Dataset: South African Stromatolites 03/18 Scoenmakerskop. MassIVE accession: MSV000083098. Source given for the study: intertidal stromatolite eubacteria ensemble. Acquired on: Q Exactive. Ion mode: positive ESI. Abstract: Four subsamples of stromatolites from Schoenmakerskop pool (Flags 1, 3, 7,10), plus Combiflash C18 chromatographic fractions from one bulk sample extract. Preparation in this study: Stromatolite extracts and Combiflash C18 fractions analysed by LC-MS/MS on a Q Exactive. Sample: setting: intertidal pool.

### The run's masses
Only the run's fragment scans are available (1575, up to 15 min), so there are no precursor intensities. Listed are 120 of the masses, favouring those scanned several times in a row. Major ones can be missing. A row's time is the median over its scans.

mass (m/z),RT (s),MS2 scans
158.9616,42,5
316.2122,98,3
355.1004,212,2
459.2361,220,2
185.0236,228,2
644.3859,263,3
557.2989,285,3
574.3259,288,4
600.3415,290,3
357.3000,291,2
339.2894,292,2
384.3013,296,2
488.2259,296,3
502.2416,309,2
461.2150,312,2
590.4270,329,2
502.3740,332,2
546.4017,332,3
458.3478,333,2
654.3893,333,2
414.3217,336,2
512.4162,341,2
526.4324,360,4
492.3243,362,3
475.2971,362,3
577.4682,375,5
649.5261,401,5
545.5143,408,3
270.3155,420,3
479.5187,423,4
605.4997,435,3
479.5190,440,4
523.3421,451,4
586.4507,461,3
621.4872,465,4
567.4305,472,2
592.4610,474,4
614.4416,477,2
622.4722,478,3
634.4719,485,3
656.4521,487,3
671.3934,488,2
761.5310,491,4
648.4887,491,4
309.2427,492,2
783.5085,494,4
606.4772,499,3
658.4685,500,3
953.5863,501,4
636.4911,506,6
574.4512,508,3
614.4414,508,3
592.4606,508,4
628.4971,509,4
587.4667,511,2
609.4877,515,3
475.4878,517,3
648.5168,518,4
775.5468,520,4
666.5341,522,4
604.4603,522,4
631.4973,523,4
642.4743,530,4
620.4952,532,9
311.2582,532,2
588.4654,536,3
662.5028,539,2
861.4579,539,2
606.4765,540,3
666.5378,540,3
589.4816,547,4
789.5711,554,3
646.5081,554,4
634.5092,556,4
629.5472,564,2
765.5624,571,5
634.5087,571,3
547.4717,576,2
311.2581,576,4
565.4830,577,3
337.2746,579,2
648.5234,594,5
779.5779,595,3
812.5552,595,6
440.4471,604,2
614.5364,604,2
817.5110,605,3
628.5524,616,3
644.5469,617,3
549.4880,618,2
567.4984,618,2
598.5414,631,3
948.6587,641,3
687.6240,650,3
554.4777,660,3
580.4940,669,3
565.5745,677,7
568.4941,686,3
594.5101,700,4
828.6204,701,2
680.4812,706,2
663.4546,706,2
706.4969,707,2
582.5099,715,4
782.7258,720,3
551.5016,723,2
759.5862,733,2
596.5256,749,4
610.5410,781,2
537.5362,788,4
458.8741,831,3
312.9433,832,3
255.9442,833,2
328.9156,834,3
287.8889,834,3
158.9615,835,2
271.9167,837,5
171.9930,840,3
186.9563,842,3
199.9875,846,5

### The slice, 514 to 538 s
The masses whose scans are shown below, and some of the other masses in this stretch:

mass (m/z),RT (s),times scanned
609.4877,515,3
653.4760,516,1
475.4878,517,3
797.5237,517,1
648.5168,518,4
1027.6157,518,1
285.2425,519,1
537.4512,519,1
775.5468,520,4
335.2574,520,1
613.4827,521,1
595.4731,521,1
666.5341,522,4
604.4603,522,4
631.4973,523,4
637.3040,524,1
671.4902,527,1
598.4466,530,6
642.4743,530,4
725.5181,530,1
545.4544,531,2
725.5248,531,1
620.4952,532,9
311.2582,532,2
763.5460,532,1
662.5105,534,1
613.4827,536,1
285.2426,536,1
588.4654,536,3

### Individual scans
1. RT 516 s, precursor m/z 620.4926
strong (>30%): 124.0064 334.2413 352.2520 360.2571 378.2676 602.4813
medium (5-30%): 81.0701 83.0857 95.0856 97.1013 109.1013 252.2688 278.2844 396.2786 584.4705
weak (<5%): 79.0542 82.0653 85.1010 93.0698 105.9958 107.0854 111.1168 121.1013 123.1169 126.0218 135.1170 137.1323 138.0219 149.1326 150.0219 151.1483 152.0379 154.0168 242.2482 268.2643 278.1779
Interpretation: C34H70NO6S+; most likely C34H69NO6S as [M+H]+. No structure assigned. (p = 0.93). Class: Fatty Acyls.
Peak formulas, by exact mass: 81.0701 = C6H9+; 83.0857 = C6H11+; 95.0856 = C7H11+; 97.1013 = C7H13+; 105.9958 = C2H4NO2S+; 109.1013 = C8H13+; 124.0064 = C2H6NO3S+; 252.2688 = C17H34N+; 278.2844 = C19H36N+; 334.2413 = C17H36NO3S+; 352.2520 = C17H38NO4S+; 360.2571 = C19H38NO3S+; 378.2676 = C19H40NO4S+; 396.2786 = C19H42NO5S+; 584.4705 = C34H66NO4S+ (loss of 2 H2O); 602.4813 = C34H68NO5S+ (loss of H2O)
Possible structures for C34H69NO6S [M+H]+ (probability): Sulfobacin A, CC(C)CCCCCCCCCCCC(O)CC(=O)NC(CS(=O)(=O)O)C(O)CCCCCCCCCCCC(C)C: 41%; CCCCCCCCCCCCCCCC(O)C(=O)NC(CS(=O)(=O)O)C(O)CCCCCCCCCCCCCC: 8%; not listed: 51%

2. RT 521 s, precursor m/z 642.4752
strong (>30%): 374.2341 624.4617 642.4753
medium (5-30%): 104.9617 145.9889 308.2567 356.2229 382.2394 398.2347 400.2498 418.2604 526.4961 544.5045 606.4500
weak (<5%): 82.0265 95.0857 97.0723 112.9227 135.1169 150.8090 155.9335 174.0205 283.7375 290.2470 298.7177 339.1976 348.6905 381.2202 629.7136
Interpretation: Tentatively Sulfobacin A, CC(C)CCCCCCCCCCCC(O)CC(=O)NC(CS(=O)(=O)O)C(O)CCCCCCCCCCCC(C)C or a related isomer (C34H69NO6S, [M+Na]+). (p = 0.51).
Peak formulas, by exact mass: 82.0265 = C2H5NNaO+; 95.0857 = C7H11+; 104.9617 = H2NaO3S+; 135.1169 = C10H15+; 145.9889 = C2H5NNaO3S+; 174.0205 = C4H9NNaO3S+; 308.2567 = C17H35NNaO2+; 339.1976 = C17H32NaO3S+; 356.2229 = C17H35NNaO3S+; 374.2341 = C17H37NNaO4S+; 382.2394 = C19H37NNaO3S+; 398.2347 = C19H37NNaO4S+; 400.2498 = C19H39NNaO4S+; 418.2604 = C19H41NNaO5S+; 624.4617 = C34H67NNaO5S+ (loss of H2O); 642.4753 = C34H69NNaO6S+ (precursor)

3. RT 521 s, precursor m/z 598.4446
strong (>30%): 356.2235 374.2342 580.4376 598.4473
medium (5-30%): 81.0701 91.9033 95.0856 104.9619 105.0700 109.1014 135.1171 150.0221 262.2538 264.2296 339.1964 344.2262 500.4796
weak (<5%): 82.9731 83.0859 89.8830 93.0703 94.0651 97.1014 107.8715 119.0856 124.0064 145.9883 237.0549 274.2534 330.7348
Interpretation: Tentative composition C32H65NNaO5S+. (p = 0.60).
Peak formulas, by exact mass: 81.0701 = C6H9+; 93.0703 = C7H9+; 94.0651 = C6H8N+; 95.0856 = C7H11+; 104.9619 = H2NaO3S+; 105.0700 = C8H9+; 109.1014 = C8H13+; 124.0064 = C2H6NO3S+; 135.1171 = C10H15+; 145.9883 = C2H5NNaO3S+; 150.0221 = C4H8NO3S+; 262.2538 = C18H32N+; 264.2296 = C15H31NNaO+; 339.1964 = C17H32NaO3S+; 344.2262 = C18H34NO3S+; 356.2235 = C17H35NNaO3S+; 374.2342 = C17H37NNaO4S+; 500.4796 = C32H63NNaO+ (loss of H2O4S); 580.4376 = C32H63NNaO4S+ (loss of H2O); 598.4473 = C32H65NNaO5S+ (precursor)
Possible structures for C32H65NO5S [M+Na]+ (probability): Sulfobacin B, CC(C)CCCCCCCCCCCC(=O)NC(CS(=O)(=O)O)C(O)CCCCCCCCCCCC(C)C: 24%; not listed: 76%

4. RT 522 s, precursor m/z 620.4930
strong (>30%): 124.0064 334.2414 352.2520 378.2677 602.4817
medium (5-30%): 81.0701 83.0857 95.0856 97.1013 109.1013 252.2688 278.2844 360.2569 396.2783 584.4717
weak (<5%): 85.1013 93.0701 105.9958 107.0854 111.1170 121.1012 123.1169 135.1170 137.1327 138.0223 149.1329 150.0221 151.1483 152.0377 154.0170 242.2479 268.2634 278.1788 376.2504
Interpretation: Tentatively Sulfobacin A, CC(C)CCCCCCCCCCCC(O)CC(=O)NC(CS(=O)(=O)O)C(O)CCCCCCCCCCCC(C)C or a related isomer (C34H69NO6S, [M+H]+). (p = 0.51). Class: Fatty Acyls.
Peak formulas, by exact mass: 81.0701 = C6H9+; 83.0857 = C6H11+; 95.0856 = C7H11+; 97.1013 = C7H13+; 109.1013 = C8H13+; 124.0064 = C2H6NO3S+; 252.2688 = C17H34N+; 278.2844 = C19H36N+; 334.2414 = C17H36NO3S+; 352.2520 = C17H38NO4S+; 360.2569 = C19H38NO3S+; 378.2677 = C19H40NO4S+; 396.2783 = C19H42NO5S+; 584.4717 = C34H66NO4S+ (loss of 2 H2O); 602.4817 = C34H68NO5S+ (loss of H2O)

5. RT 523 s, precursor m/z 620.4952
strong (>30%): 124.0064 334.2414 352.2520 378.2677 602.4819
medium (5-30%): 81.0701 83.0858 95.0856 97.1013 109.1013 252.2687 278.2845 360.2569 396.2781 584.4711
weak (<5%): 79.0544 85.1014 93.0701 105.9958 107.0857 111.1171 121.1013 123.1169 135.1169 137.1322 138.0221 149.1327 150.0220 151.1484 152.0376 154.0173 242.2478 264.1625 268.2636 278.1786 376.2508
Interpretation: Tentatively Sulfobacin A, CC(C)CCCCCCCCCCCC(O)CC(=O)NC(CS(=O)(=O)O)C(O)CCCCCCCCCCCC(C)C or a related isomer (C34H69NO6S, [M+H]+). (p = 0.51). Class: Fatty Acyls.
Peak formulas, by exact mass: 81.0701 = C6H9+; 83.0858 = C6H11+; 95.0856 = C7H11+; 97.1013 = C7H13+; 105.9958 = C2H4NO2S+; 109.1013 = C8H13+; 124.0064 = C2H6NO3S+; 252.2687 = C17H34N+; 278.2845 = C19H36N+; 334.2414 = C17H36NO3S+; 352.2520 = C17H38NO4S+; 360.2569 = C19H38NO3S+; 378.2677 = C19H40NO4S+; 396.2781 = C19H42NO5S+; 584.4711 = C34H66NO4S+ (loss of 2 H2O); 602.4819 = C34H68NO5S+ (loss of H2O)

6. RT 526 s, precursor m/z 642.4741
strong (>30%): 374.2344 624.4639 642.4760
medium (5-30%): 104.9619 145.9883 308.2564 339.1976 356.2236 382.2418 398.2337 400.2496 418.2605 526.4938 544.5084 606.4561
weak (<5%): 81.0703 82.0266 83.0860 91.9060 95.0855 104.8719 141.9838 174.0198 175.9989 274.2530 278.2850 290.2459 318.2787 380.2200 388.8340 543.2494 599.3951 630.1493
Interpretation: Tentatively Sulfobacin A, CC(C)CCCCCCCCCCCC(O)CC(=O)NC(CS(=O)(=O)O)C(O)CCCCCCCCCCCC(C)C or a related isomer (C34H69NO6S, [M+Na]+). (p = 0.51).
Peak formulas, by exact mass: 82.0266 = C2H5NNaO+; 95.0855 = C7H11+; 104.9619 = H2NaO3S+; 145.9883 = C2H5NNaO3S+; 174.0198 = C4H9NNaO3S+; 278.2850 = C19H36N+; 290.2459 = C17H33NNaO+; 308.2564 = C17H35NNaO2+; 339.1976 = C17H32NaO3S+; 356.2236 = C17H35NNaO3S+; 374.2344 = C17H37NNaO4S+; 398.2337 = C19H37NNaO4S+; 400.2496 = C19H39NNaO4S+; 418.2605 = C19H41NNaO5S+; 544.5084 = C34H67NNaO2+ (loss of H2O4S); 624.4639 = C34H67NNaO5S+ (loss of H2O); 642.4760 = C34H69NNaO6S+ (precursor)

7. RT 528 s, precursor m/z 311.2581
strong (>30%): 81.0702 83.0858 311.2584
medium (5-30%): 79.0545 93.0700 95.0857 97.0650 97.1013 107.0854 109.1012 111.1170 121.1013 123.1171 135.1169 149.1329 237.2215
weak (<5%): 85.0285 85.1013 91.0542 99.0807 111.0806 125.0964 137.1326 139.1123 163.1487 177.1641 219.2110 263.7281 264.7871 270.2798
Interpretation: The ion is C19H35O3+. (p = 1.00). Class: Glycerolipids. Possibly formed in the source.
Peak formulas, by exact mass: 79.0545 = C6H7+; 81.0702 = C6H9+; 83.0858 = C6H11+; 85.1013 = C6H13+; 91.0542 = C7H7+; 93.0700 = C7H9+; 95.0857 = C7H11+; 97.0650 = C6H9O+; 97.1013 = C7H13+; 107.0854 = C8H11+; 109.1012 = C8H13+; 111.0806 = C7H11O+; 111.1170 = C8H15+; 125.0964 = C8H13O+; 135.1169 = C10H15+; 137.1326 = C10H17+; 139.1123 = C9H15O+; 149.1329 = C11H17+; 163.1487 = C12H19+; 177.1641 = C13H21+; 219.2110 = C16H27+ (loss of C3H8O3); 237.2215 = C16H29O+ (loss of C3H6O2); 311.2584 = C19H35O3+ (precursor)

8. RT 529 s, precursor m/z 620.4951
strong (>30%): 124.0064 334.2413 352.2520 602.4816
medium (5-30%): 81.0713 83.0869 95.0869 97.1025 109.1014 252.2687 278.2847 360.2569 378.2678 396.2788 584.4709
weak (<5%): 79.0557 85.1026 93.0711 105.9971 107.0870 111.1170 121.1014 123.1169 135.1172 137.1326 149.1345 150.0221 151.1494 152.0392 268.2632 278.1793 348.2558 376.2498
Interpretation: Tentatively Sulfobacin A, CC(C)CCCCCCCCCCCC(O)CC(=O)NC(CS(=O)(=O)O)C(O)CCCCCCCCCCCC(C)C or a related isomer (C34H69NO6S, [M+H]+). (p = 0.52). Class: Fatty Acyls.
Peak formulas, by exact mass: 109.1014 = C8H13+; 124.0064 = C2H6NO3S+; 252.2687 = C17H34N+; 278.2847 = C19H36N+; 334.2413 = C17H36NO3S+; 352.2520 = C17H38NO4S+; 360.2569 = C19H38NO3S+; 378.2678 = C19H40NO4S+; 396.2788 = C19H42NO5S+; 584.4709 = C34H66NO4S+ (loss of 2 H2O); 602.4816 = C34H68NO5S+ (loss of H2O)

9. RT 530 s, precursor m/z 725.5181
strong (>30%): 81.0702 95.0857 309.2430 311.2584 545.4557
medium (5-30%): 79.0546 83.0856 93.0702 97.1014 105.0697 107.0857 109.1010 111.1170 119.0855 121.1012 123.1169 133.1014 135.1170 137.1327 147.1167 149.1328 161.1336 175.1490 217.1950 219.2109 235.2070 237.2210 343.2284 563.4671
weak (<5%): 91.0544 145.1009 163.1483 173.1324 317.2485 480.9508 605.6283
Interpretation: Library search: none. Tentative formulas, best first: C41H73O10+ 0.30; C39H74NaO10+ 0.08. Losses from the precursor: C6H12O6 to 545.4557. Small ions: 149.1328 C11H17+, 147.1167 C11H15+, 137.1327 C10H17+, 135.1170 C10H15+, 133.1014 C10H13+, 119.0855 C9H11+, 111.1170 C8H15+, 109.1010 C8H13+, 107.0857 C8H11+, 105.0697 C8H9+, 97.1014 C7H13+, 95.0857 C7H11+, 93.0702 C7H9+, 83.0856 C6H11+, 81.0702 C6H9+, 79.0546 C6H7+.

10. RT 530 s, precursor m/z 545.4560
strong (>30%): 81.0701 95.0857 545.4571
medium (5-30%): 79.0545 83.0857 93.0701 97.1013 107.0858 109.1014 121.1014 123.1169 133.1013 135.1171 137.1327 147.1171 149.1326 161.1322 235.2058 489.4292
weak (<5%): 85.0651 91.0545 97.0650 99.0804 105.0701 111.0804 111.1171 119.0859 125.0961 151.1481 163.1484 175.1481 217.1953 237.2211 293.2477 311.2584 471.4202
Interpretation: Tentative composition C35H61O4+. (p = 0.70).
Peak formulas, by exact mass: 79.0545 = C6H7+; 81.0701 = C6H9+; 83.0857 = C6H11+; 85.0651 = C5H9O+; 91.0545 = C7H7+; 93.0701 = C7H9+; 95.0857 = C7H11+; 97.0650 = C6H9O+; 97.1013 = C7H13+; 99.0804 = C6H11O+; 105.0701 = C8H9+; 107.0858 = C8H11+; 109.1014 = C8H13+; 111.0804 = C7H11O+; 111.1171 = C8H15+; 119.0859 = C9H11+; 125.0961 = C8H13O+; 133.1013 = C10H13+; 135.1171 = C10H15+; 137.1327 = C10H17+; 147.1171 = C11H15+; 149.1326 = C11H17+; 151.1481 = C11H19+; 161.1322 = C12H17+; 163.1484 = C12H19+; 175.1481 = C13H19+; 217.1953 = C16H25+; 235.2058 = C16H27O+; 237.2211 = C16H29O+; 293.2477 = C19H33O2+; 311.2584 = C19H35O3+; 471.4202 = C32H55O2+ (loss of C3H6O2); 489.4292 = C32H57O3+ (loss of C3H4O); 545.4571 = C35H61O4+ (precursor)

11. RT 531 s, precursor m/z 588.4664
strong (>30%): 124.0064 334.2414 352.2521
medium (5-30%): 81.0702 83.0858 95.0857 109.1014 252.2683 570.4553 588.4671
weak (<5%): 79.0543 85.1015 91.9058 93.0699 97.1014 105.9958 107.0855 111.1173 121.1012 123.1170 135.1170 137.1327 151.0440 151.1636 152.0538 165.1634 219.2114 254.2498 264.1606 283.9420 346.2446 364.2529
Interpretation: Tentatively CCCCCCC=CCCCCCCCC(=O)NC(CS(=O)(=O)O)C(O)CCCCCCCCCCCCCC or a related isomer (C33H65NO5S, [M+H]+). (p = 0.58). Class: Fatty Acyls.
Peak formulas, by exact mass: 81.0702 = C6H9+; 83.0858 = C6H11+; 95.0857 = C7H11+; 97.1014 = C7H13+; 105.9958 = C2H4NO2S+; 109.1014 = C8H13+; 124.0064 = C2H6NO3S+; 252.2683 = C17H34N+; 334.2414 = C17H36NO3S+; 352.2521 = C17H38NO4S+; 570.4553 = C33H64NO4S+ (loss of H2O); 588.4671 = C33H66NO5S+ (precursor)

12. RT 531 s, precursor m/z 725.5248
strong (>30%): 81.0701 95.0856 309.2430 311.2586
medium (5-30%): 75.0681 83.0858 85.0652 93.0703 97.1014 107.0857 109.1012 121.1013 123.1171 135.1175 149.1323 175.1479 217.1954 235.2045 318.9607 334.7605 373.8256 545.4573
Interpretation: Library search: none. Tentative formulas, best first: C47H69N2O4+ 0.15. Small ions: 149.1323 C11H17+, 135.1175 C10H15+, 109.1012 C8H13+, 107.0857 C8H11+, 97.1014 C7H13+, 95.0856 C7H11+, 93.0703 C7H9+, 85.0652 C5H9O+, 83.0858 C6H11+, 81.0701 C6H9+.

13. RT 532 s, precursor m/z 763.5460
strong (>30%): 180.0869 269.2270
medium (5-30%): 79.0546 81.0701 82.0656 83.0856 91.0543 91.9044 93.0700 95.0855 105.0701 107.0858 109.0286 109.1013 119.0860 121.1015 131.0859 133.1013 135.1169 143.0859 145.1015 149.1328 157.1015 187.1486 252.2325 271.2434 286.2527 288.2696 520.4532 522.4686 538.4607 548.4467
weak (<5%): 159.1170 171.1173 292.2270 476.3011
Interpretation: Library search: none. Formula: undetermined. Small ions: 157.1015 C12H13+, 149.1328 C11H17+, 145.1015 C11H13+, 143.0859 C11H11+, 135.1169 C10H15+, 133.1013 C10H13+, 131.0859 C10H11+, 119.0860 C9H11+, 109.1013 C8H13+, 109.0286 C6H5O2+, 107.0858 C8H11+, 105.0701 C8H9+, 95.0855 C7H11+, 93.0700 C7H9+, 91.0543 C7H7+, 83.0856 C6H11+, 82.0656 C5H8N+, 81.0701 C6H9+, 79.0546 C6H7+.

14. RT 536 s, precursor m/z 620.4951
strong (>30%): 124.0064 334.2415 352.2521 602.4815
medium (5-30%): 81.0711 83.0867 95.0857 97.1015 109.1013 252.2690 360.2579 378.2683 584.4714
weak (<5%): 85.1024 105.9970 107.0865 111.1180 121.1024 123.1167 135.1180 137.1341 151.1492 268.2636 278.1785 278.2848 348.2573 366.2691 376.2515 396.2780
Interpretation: C34H70NO6S+; most likely C34H69NO6S as [M+H]+. No structure assigned. (p = 0.93). Class: Fatty Acyls.
Peak formulas, by exact mass: 95.0857 = C7H11+; 97.1015 = C7H13+; 109.1013 = C8H13+; 124.0064 = C2H6NO3S+; 252.2690 = C17H34N+; 334.2415 = C17H36NO3S+; 352.2521 = C17H38NO4S+; 360.2579 = C19H38NO3S+; 378.2683 = C19H40NO4S+; 584.4714 = C34H66NO4S+ (loss of 2 H2O); 602.4815 = C34H68NO5S+ (loss of H2O)
Possible structures for C34H69NO6S [M+H]+ (probability): Sulfobacin A, CC(C)CCCCCCCCCCCC(O)CC(=O)NC(CS(=O)(=O)O)C(O)CCCCCCCCCCCC(C)C: 41%; CCCCCCCCCCCCCCCC(O)C(=O)NC(CS(=O)(=O)O)C(O)CCCCCCCCCCCCCC: 8%; not listed: 51%

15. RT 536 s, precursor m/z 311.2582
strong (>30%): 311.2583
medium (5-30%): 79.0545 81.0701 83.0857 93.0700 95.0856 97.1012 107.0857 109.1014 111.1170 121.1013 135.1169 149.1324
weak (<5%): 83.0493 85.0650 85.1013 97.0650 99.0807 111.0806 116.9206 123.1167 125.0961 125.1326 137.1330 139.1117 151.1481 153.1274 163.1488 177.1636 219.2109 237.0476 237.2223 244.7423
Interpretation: The ion is C19H35O3+. (p = 1.00). Class: Glycerolipids.
Peak formulas, by exact mass: 79.0545 = C6H7+; 81.0701 = C6H9+; 83.0493 = C5H7O+; 83.0857 = C6H11+; 85.0650 = C5H9O+; 85.1013 = C6H13+; 93.0700 = C7H9+; 95.0856 = C7H11+; 97.0650 = C6H9O+; 97.1012 = C7H13+; 99.0807 = C6H11O+; 107.0857 = C8H11+; 109.1014 = C8H13+; 111.0806 = C7H11O+; 111.1170 = C8H15+; 125.0961 = C8H13O+; 135.1169 = C10H15+; 137.1330 = C10H17+; 139.1117 = C9H15O+; 149.1324 = C11H17+; 153.1274 = C10H17O+; 163.1488 = C12H19+; 177.1636 = C13H21+; 219.2109 = C16H27+ (loss of C3H8O3); 237.2223 = C16H29O+ (loss of C3H6O2); 311.2583 = C19H35O3+ (precursor)

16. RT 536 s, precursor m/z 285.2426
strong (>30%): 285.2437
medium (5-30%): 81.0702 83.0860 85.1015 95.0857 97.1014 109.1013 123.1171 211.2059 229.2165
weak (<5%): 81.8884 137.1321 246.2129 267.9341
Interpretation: The ion is C17H33O3+. (p = 1.00).
Peak formulas, by exact mass: 81.0702 = C6H9+; 83.0860 = C6H11+; 85.1015 = C6H13+; 95.0857 = C7H11+; 97.1014 = C7H13+; 109.1013 = C8H13+; 137.1321 = C10H17+; 211.2059 = C14H27O+ (loss of C3H6O2); 229.2165 = C14H29O2+ (loss of C3H4O); 285.2437 = C17H33O3+ (precursor)

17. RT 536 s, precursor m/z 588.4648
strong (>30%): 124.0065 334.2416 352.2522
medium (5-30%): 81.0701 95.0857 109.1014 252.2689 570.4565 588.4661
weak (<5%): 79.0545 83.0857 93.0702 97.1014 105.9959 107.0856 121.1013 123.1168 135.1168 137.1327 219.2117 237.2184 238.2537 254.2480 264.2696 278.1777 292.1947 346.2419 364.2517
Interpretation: The ion is C33H66NO5S+. (p = 0.94). Class: Fatty Acyls.
Peak formulas, by exact mass: 81.0701 = C6H9+; 83.0857 = C6H11+; 95.0857 = C7H11+; 97.1014 = C7H13+; 109.1014 = C8H13+; 124.0065 = C2H6NO3S+; 252.2689 = C17H34N+; 334.2416 = C17H36NO3S+; 352.2522 = C17H38NO4S+; 570.4565 = C33H64NO4S+ (loss of H2O); 588.4661 = C33H66NO5S+ (precursor)

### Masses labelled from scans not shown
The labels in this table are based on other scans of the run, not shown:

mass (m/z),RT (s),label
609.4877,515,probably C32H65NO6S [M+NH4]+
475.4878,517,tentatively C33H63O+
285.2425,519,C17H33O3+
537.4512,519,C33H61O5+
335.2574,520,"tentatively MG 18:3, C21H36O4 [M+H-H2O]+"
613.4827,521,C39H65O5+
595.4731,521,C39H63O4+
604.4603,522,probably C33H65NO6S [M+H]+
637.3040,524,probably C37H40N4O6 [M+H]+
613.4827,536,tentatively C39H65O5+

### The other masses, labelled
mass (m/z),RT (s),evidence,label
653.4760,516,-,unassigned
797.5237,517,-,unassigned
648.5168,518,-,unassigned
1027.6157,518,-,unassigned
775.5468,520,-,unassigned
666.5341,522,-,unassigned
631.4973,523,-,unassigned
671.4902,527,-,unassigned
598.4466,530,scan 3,tentatively C32H65NNaO5S+
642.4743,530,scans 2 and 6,"tentatively Sulfobacin A or an isomer, C34H69NO6S [M+Na]+"
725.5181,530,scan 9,unassigned
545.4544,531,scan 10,tentatively C35H61O4+
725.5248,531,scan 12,unassigned
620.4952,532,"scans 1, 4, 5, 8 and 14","tentatively Sulfobacin A or an isomer, C34H69NO6S [M+H]+"
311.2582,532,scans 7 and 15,C19H35O3+
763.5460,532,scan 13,unassigned
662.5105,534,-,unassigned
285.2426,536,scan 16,C17H33O3+
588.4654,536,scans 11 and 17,"tentatively CCCCCCC=CCCCCCCCC(=O)NC(CS(=O)(=O)O)C(O)CCCCCCCCCCCCCC or an isomer, C33H65NO5S [M+H]+"